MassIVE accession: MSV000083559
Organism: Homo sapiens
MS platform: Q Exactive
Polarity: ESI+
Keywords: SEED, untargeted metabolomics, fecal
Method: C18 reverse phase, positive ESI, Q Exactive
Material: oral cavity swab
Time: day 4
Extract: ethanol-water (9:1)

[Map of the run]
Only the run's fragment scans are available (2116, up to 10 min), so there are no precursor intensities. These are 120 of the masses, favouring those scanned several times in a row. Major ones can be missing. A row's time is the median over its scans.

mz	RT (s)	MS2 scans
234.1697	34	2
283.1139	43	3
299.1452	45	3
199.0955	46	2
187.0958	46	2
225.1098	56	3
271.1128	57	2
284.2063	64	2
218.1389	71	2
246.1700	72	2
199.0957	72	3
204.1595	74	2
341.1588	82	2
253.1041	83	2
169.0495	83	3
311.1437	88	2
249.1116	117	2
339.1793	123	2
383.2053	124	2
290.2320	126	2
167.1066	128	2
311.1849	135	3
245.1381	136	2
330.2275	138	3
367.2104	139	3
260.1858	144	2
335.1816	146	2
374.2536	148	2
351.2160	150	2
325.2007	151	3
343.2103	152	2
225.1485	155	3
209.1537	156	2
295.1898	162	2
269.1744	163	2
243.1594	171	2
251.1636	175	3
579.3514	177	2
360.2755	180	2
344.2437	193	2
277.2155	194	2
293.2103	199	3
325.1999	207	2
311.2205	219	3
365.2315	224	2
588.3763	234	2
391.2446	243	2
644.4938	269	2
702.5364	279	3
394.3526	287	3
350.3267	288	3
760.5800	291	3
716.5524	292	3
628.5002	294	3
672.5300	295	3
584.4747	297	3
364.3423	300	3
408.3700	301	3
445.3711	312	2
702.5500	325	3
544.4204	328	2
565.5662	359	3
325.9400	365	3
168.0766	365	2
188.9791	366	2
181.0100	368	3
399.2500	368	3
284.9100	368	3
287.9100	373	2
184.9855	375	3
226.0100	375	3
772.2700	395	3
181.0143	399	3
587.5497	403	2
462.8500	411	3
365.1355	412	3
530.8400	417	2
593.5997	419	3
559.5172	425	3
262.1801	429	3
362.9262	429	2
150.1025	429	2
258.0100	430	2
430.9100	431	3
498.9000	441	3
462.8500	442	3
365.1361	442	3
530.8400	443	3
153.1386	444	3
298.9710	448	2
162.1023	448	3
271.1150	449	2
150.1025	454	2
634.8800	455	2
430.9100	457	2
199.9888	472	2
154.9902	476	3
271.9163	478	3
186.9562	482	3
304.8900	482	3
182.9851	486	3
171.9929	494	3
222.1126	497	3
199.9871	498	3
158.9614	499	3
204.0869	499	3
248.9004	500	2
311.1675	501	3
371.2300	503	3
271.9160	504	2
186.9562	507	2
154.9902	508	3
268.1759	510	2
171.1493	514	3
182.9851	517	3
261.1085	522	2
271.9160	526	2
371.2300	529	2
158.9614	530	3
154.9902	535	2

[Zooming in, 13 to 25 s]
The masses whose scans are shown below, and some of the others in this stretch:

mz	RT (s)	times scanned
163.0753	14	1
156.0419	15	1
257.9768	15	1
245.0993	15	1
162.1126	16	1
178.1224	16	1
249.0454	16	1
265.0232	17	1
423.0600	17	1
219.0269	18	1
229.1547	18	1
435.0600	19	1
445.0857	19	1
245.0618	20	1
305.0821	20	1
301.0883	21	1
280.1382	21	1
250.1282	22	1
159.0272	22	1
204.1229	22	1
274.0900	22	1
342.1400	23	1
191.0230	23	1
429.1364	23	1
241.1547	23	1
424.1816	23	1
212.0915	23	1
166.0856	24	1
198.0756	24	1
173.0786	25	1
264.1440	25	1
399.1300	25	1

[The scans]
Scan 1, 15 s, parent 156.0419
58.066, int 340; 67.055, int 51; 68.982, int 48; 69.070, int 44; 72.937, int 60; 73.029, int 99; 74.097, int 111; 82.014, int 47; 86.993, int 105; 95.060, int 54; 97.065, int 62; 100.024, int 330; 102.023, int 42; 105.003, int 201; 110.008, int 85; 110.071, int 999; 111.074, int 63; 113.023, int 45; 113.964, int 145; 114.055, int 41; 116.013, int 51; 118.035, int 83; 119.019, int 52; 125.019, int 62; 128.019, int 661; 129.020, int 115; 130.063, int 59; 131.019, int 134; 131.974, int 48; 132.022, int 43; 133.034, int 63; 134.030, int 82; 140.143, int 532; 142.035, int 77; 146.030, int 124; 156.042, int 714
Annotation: Best ion formula, uncertain: C3H11NO4P+. The call may need more than this one scan. Some main peaks are unassigned, so the spectrum may be mixed.

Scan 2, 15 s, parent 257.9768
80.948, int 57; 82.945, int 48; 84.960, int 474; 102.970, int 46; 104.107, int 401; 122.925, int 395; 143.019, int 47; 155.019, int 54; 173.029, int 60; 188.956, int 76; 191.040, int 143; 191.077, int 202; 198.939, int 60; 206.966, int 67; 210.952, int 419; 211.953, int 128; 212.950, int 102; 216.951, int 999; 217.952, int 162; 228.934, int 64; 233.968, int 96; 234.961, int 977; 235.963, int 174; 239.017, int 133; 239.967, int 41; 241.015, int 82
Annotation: Reads as inorganic or metal-containing ion. (p = 0.80)

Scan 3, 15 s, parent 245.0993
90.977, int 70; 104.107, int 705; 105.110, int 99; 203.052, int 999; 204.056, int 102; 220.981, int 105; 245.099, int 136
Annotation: Best ion formula, uncertain: C9H18NaO6+. A better scan would help confirm this. (p = 0.73).
Peaks:
- 245.099 precursor
- 203.052 C6H12NaO6+ (loss of C3H6)

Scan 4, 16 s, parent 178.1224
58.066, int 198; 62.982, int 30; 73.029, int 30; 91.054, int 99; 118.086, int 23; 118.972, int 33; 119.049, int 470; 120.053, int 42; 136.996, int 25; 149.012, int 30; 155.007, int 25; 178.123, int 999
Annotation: C11H16NO+; most likely C11H15NO as [M+H]+. No structure assigned. A better scan would help confirm this. (p = 0.88).
Peaks:
- 178.123 precursor
- 119.049 C8H7O+ (loss of C3H9N)
- 91.054 C7H7+ (loss of C4H9NO)
- 58.066 C3H8N+

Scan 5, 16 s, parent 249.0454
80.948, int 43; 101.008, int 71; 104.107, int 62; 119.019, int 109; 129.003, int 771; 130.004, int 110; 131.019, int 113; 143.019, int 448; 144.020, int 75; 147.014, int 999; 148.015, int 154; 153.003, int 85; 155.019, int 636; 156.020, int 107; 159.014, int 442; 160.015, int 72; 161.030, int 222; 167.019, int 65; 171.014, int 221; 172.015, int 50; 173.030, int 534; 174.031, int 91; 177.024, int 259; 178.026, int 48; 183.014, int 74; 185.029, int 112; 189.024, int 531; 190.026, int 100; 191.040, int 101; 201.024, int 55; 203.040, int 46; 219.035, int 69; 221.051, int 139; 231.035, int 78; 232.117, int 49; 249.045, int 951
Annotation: Precursor loses CO to 221.051, C2H4O2 to 189.024, CH2O2 + H2O to 185.029.

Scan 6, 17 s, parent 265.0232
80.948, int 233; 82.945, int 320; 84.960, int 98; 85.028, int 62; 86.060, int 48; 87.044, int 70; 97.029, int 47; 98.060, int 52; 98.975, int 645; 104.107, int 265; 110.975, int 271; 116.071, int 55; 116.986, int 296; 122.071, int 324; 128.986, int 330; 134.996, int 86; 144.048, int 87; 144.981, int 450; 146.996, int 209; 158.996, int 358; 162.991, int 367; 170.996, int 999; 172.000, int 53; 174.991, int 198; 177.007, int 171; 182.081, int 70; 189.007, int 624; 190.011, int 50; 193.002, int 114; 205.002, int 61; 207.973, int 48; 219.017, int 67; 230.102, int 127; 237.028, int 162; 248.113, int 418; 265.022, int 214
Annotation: Probably not a sample metabolite as such: calcium adduct ion, CaC7H13O8+. (p = 0.97)

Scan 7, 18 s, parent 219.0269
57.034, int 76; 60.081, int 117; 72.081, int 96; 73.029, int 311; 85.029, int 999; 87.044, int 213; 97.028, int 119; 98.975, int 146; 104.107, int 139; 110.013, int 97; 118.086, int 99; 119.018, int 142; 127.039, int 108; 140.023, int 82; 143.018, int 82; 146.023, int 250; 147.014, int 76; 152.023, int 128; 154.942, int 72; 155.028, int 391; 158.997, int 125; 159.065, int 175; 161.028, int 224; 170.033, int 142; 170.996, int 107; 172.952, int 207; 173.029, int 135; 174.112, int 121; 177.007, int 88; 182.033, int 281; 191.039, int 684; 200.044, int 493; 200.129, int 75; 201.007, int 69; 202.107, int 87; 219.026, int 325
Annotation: Best ion formula, uncertain: C6H12KO6+. A better scan would help confirm this.

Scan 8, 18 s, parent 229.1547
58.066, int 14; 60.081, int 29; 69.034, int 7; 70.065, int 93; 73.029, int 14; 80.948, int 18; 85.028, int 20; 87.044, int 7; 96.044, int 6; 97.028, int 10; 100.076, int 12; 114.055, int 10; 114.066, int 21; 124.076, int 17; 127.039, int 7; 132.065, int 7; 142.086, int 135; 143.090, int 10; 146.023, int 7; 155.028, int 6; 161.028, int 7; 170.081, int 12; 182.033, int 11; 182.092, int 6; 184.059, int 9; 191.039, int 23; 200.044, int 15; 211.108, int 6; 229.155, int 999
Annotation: [M]+ of C11H21N2O3; best candidate, uncertain: Tmap, CC(C(=O)N1CCCC1C(=O)[O-])[N+](C)(C)C. (p = 0.66). Likely class: Carboxylic acids and derivatives.
Ranked candidates for C11H20N2O3 [M]+:
- Tmap, CC(C(=O)N1CCCC1C(=O)[O-])[N+](C)(C)C: 0.66
- not listed: 0.34
Peaks:
- 229.155 precursor
- 170.081 C8H12NO3+ (loss of C3H9N)
- 142.086 C7H12NO2+ (loss of C4H9NO)
- 132.065 C5H10NO3+ (loss of C6H11N)
- 127.039 C6H7O3+
- 124.076 C7H10NO+
- 114.055 C5H8NO2+
- 100.076 C5H10NO+
- 97.028 C5H5O2+
- 96.044 C5H6NO+
- 87.044 C4H7O2+
- 85.028 C4H5O2+
- 73.029 C3H5O2+
- 70.065 C4H8N+
- 69.034 C4H5O+
- 60.081 C3H10N+
- 58.066 C3H8N+

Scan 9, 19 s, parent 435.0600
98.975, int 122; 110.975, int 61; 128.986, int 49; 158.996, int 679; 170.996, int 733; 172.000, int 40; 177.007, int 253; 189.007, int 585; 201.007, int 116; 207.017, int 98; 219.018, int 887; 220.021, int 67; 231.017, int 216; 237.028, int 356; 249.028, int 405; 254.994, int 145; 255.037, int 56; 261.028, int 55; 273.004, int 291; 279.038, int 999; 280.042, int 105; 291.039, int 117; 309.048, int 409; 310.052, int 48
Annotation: Reads as metal adduct ion. (p = 0.52)

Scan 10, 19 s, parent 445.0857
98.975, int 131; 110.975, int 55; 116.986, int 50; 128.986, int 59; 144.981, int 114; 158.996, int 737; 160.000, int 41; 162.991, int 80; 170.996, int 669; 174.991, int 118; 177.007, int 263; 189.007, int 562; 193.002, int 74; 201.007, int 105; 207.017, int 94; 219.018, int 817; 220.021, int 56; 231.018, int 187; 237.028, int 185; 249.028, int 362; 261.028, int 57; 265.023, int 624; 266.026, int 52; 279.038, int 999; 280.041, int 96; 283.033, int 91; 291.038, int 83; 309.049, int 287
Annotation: Precursor loses C6H12O6 to 265.023.

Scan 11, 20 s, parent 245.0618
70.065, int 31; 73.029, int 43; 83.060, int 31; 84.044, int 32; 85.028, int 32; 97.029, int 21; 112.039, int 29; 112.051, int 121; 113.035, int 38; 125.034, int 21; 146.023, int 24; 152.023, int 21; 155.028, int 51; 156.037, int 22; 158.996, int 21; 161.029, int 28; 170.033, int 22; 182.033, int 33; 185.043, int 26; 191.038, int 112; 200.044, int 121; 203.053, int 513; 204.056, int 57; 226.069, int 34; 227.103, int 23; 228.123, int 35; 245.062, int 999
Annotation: C8H14NaO7+; most likely C8H14O7 as [M+Na]+. No structure assigned. A better scan would help confirm this. (p = 0.76).
Peaks:
- 245.062 precursor
- 203.053 C6H12NaO6+ (loss of C2H2O)
- 185.043 C6H10NaO5+ (loss of C2H4O2)
- 97.029 C5H5O2+
- 85.028 C4H5O2+
- 73.029 C3H5O2+

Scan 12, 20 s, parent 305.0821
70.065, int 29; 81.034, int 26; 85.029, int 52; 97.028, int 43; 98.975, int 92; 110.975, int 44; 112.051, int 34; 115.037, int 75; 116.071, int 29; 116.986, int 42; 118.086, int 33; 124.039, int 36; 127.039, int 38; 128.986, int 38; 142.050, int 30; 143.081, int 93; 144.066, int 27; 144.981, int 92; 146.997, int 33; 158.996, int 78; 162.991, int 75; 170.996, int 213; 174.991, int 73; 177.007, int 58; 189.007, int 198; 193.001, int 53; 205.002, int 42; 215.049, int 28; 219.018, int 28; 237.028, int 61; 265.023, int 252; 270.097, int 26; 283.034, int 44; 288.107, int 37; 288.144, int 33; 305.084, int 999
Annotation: Reads as metal adduct ion. (p = 0.60)

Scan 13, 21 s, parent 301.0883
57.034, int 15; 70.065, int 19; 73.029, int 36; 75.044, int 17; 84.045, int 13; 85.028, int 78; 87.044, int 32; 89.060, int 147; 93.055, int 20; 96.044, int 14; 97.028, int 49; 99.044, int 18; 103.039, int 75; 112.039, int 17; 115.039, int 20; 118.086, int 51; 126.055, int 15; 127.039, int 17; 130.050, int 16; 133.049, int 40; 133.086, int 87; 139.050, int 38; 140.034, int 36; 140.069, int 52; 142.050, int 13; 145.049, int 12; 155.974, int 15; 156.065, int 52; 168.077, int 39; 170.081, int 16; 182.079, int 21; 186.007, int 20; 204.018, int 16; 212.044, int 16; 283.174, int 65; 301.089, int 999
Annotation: Fragments with one fitting formula: 115.039 C5H7O3+, 103.039 C4H7O3+, 93.055 C3H9O3+, 89.060 C4H9O2+, 87.044 C4H7O2+, 85.028 C4H5O2+, 84.045 C4H6NO+, 75.044 C3H7O2+, 73.029 C3H5O2+, 70.065 C4H8N+, 57.034 C3H5O+. Possible markers: 89.060 (polyethylene glycol unit).

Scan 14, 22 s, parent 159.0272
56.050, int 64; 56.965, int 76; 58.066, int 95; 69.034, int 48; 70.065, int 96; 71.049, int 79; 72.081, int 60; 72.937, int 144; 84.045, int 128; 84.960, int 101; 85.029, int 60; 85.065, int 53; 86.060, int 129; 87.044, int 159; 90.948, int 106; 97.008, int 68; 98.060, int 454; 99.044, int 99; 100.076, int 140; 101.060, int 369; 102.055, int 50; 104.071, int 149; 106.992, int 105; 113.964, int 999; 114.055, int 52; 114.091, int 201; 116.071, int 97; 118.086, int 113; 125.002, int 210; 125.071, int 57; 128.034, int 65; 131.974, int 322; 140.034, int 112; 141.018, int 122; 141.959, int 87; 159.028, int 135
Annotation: Fragments with one fitting formula: 87.044 C4H7O2+, 85.029 C4H5O2+.

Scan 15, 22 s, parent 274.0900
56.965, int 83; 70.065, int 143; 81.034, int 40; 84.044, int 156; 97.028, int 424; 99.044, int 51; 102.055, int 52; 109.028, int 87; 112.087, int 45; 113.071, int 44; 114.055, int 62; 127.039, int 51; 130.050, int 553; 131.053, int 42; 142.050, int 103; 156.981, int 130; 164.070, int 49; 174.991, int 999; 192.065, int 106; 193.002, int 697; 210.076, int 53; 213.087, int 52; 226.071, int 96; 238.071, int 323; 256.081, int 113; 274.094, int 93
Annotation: Best ion formula, uncertain: C11H16NO7+. A better scan would help confirm this. (p = 0.78).
Peaks:
- 274.094 precursor
- 256.081 C11H14NO6+ (loss of H2O)
- 238.071 C11H12NO5+ (loss of 2 H2O)
- 226.071 C10H12NO5+ (loss of CH4O2)
- 210.076 C10H12NO4+ (loss of CH2O2 + H2O)
- 192.065 C10H10NO3+
- 164.070 C9H10NO2+
- 142.050 C6H8NO3+
- 130.050 C5H8NO3+
- 127.039 C6H7O3+
- 114.055 C5H8NO2+
- 109.028 C6H5O2+
- 102.055 C4H8NO2+
- 99.044 C5H7O2+
- 97.028 C5H5O2+
- 84.044 C4H6NO+
- 81.034 C5H5O+
- 70.065 C4H8N+

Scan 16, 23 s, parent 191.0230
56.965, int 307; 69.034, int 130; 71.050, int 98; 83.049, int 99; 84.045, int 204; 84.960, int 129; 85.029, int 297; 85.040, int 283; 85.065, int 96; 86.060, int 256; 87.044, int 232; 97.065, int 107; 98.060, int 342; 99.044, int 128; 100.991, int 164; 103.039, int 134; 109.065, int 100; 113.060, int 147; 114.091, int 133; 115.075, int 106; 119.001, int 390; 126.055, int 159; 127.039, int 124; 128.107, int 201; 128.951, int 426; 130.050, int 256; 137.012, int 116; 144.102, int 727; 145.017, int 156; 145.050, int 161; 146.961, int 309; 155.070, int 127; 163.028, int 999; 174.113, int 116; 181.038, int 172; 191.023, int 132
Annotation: Probably not a sample metabolite as such: calcium adduct ion, CaC5H11O5+. (p = 0.58)

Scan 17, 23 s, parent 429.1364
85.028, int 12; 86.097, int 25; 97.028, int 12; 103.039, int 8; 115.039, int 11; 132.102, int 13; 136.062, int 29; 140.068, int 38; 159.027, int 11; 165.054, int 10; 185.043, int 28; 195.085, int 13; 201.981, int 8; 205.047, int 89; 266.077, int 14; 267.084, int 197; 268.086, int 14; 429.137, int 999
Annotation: Precursor loses C6H10O5 to 267.084. Fragments with one fitting formula: 115.039 C5H7O3+, 86.097 C5H12N+, 85.028 C4H5O2+.

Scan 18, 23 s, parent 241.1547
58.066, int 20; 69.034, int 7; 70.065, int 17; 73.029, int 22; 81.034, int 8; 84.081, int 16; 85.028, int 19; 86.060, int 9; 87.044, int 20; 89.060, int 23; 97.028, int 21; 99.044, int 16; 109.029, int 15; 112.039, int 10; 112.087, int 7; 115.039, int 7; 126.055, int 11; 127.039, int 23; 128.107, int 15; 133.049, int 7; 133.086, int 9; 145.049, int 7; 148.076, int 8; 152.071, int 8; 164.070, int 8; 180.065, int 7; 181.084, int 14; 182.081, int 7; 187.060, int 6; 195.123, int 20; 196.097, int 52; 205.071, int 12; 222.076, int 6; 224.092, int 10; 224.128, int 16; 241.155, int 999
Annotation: Precursor loses NH3 to 224.128, C2H7N to 196.097, C3H9N to 182.081. Fragments with one fitting formula: 115.039 C5H7O3+, 112.039 C5H6NO2+, 89.060 C4H9O2+, 87.044 C4H7O2+, 86.060 C4H8NO+, 85.028 C4H5O2+, 84.081 C5H10N+, 73.029 C3H5O2+, 70.065 C4H8N+, 58.066 C3H8N+. Possible markers: 89.060 (polyethylene glycol unit), 84.081 (lysine or pipecolate immonium), 70.065 (proline immonium).

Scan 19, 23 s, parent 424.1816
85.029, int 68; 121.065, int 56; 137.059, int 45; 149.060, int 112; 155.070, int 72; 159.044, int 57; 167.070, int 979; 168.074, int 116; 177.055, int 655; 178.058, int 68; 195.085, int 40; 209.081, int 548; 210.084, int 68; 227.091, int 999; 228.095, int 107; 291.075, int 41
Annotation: C17H30NO11+; most likely C17H26O11 as [M+NH4]+. No structure assigned. (p = 0.98).
Ranked candidates for C17H26O11 [M+NH4]+:
- COc1cc(C(O)C(O)CO)cc(OC)c1OC1OC(CO)C(O)C(O)C1O: 0.15
- COc1cc(C(O)C(CO)OC2OC(CO)C(O)C(O)C2O)cc(OC)c1O: 0.13
- COc1cc(C(OC2OC(CO)C(O)C(O)C2O)C(O)CO)cc(OC)c1O: 0.12
- COc1cc(C(O)C(O)COC2OC(CO)C(O)C(O)C2O)cc(OC)c1O: 0.03
- not listed: 0.57
Peaks:
- 227.091 C11H15O5+
- 209.081 C11H13O4+
- 195.085 C7H15O6+
- 177.055 C10H9O3+
- 167.070 C9H11O3+
- 159.044 C10H7O2+
- 155.070 C8H11O3+
- 149.060 C9H9O2+
- 137.059 C8H9O2+
- 121.065 C8H9O+
- 85.029 C4H5O2+

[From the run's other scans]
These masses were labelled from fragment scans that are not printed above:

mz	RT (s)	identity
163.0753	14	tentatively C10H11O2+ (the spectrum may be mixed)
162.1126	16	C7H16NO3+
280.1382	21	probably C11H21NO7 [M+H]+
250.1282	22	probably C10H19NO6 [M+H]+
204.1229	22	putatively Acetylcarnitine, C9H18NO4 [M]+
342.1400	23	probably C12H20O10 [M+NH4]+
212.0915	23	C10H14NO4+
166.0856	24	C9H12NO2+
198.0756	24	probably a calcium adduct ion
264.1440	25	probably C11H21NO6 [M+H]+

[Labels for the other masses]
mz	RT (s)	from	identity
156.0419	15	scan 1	tentatively C3H11NO4P+ (the spectrum may be mixed)
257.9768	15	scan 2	probably an inorganic or metal-containing ion
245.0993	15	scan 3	tentatively C9H18NaO6+
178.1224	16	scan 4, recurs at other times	probably C11H15NO [M+H]+ (perhaps background, or a peak's tail)
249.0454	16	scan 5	unknown
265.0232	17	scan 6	probably a calcium adduct ion
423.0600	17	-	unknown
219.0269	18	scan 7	tentatively C6H12KO6+
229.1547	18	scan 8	tentatively Tmap, C11H21N2O3 [M]+
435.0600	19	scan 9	probably a metal adduct ion
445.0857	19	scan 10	unknown
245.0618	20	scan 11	probably C8H14O7 [M+Na]+
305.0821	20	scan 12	probably a metal adduct ion
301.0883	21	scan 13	unknown
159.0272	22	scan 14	unknown
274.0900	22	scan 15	tentatively C11H16NO7+
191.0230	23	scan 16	probably a calcium adduct ion
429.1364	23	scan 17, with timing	probably [M+Na]+ of the molecule that gives 424.1816 (C17H26O11)
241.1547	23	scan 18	unknown
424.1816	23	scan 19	probably C17H26O11 [M+NH4]+
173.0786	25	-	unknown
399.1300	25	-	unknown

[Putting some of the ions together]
- At 23 s, 2 masses probably come from one molecule, C17H26O11: 424.1816 [M+NH4]+ and 429.1364 [M+Na]+.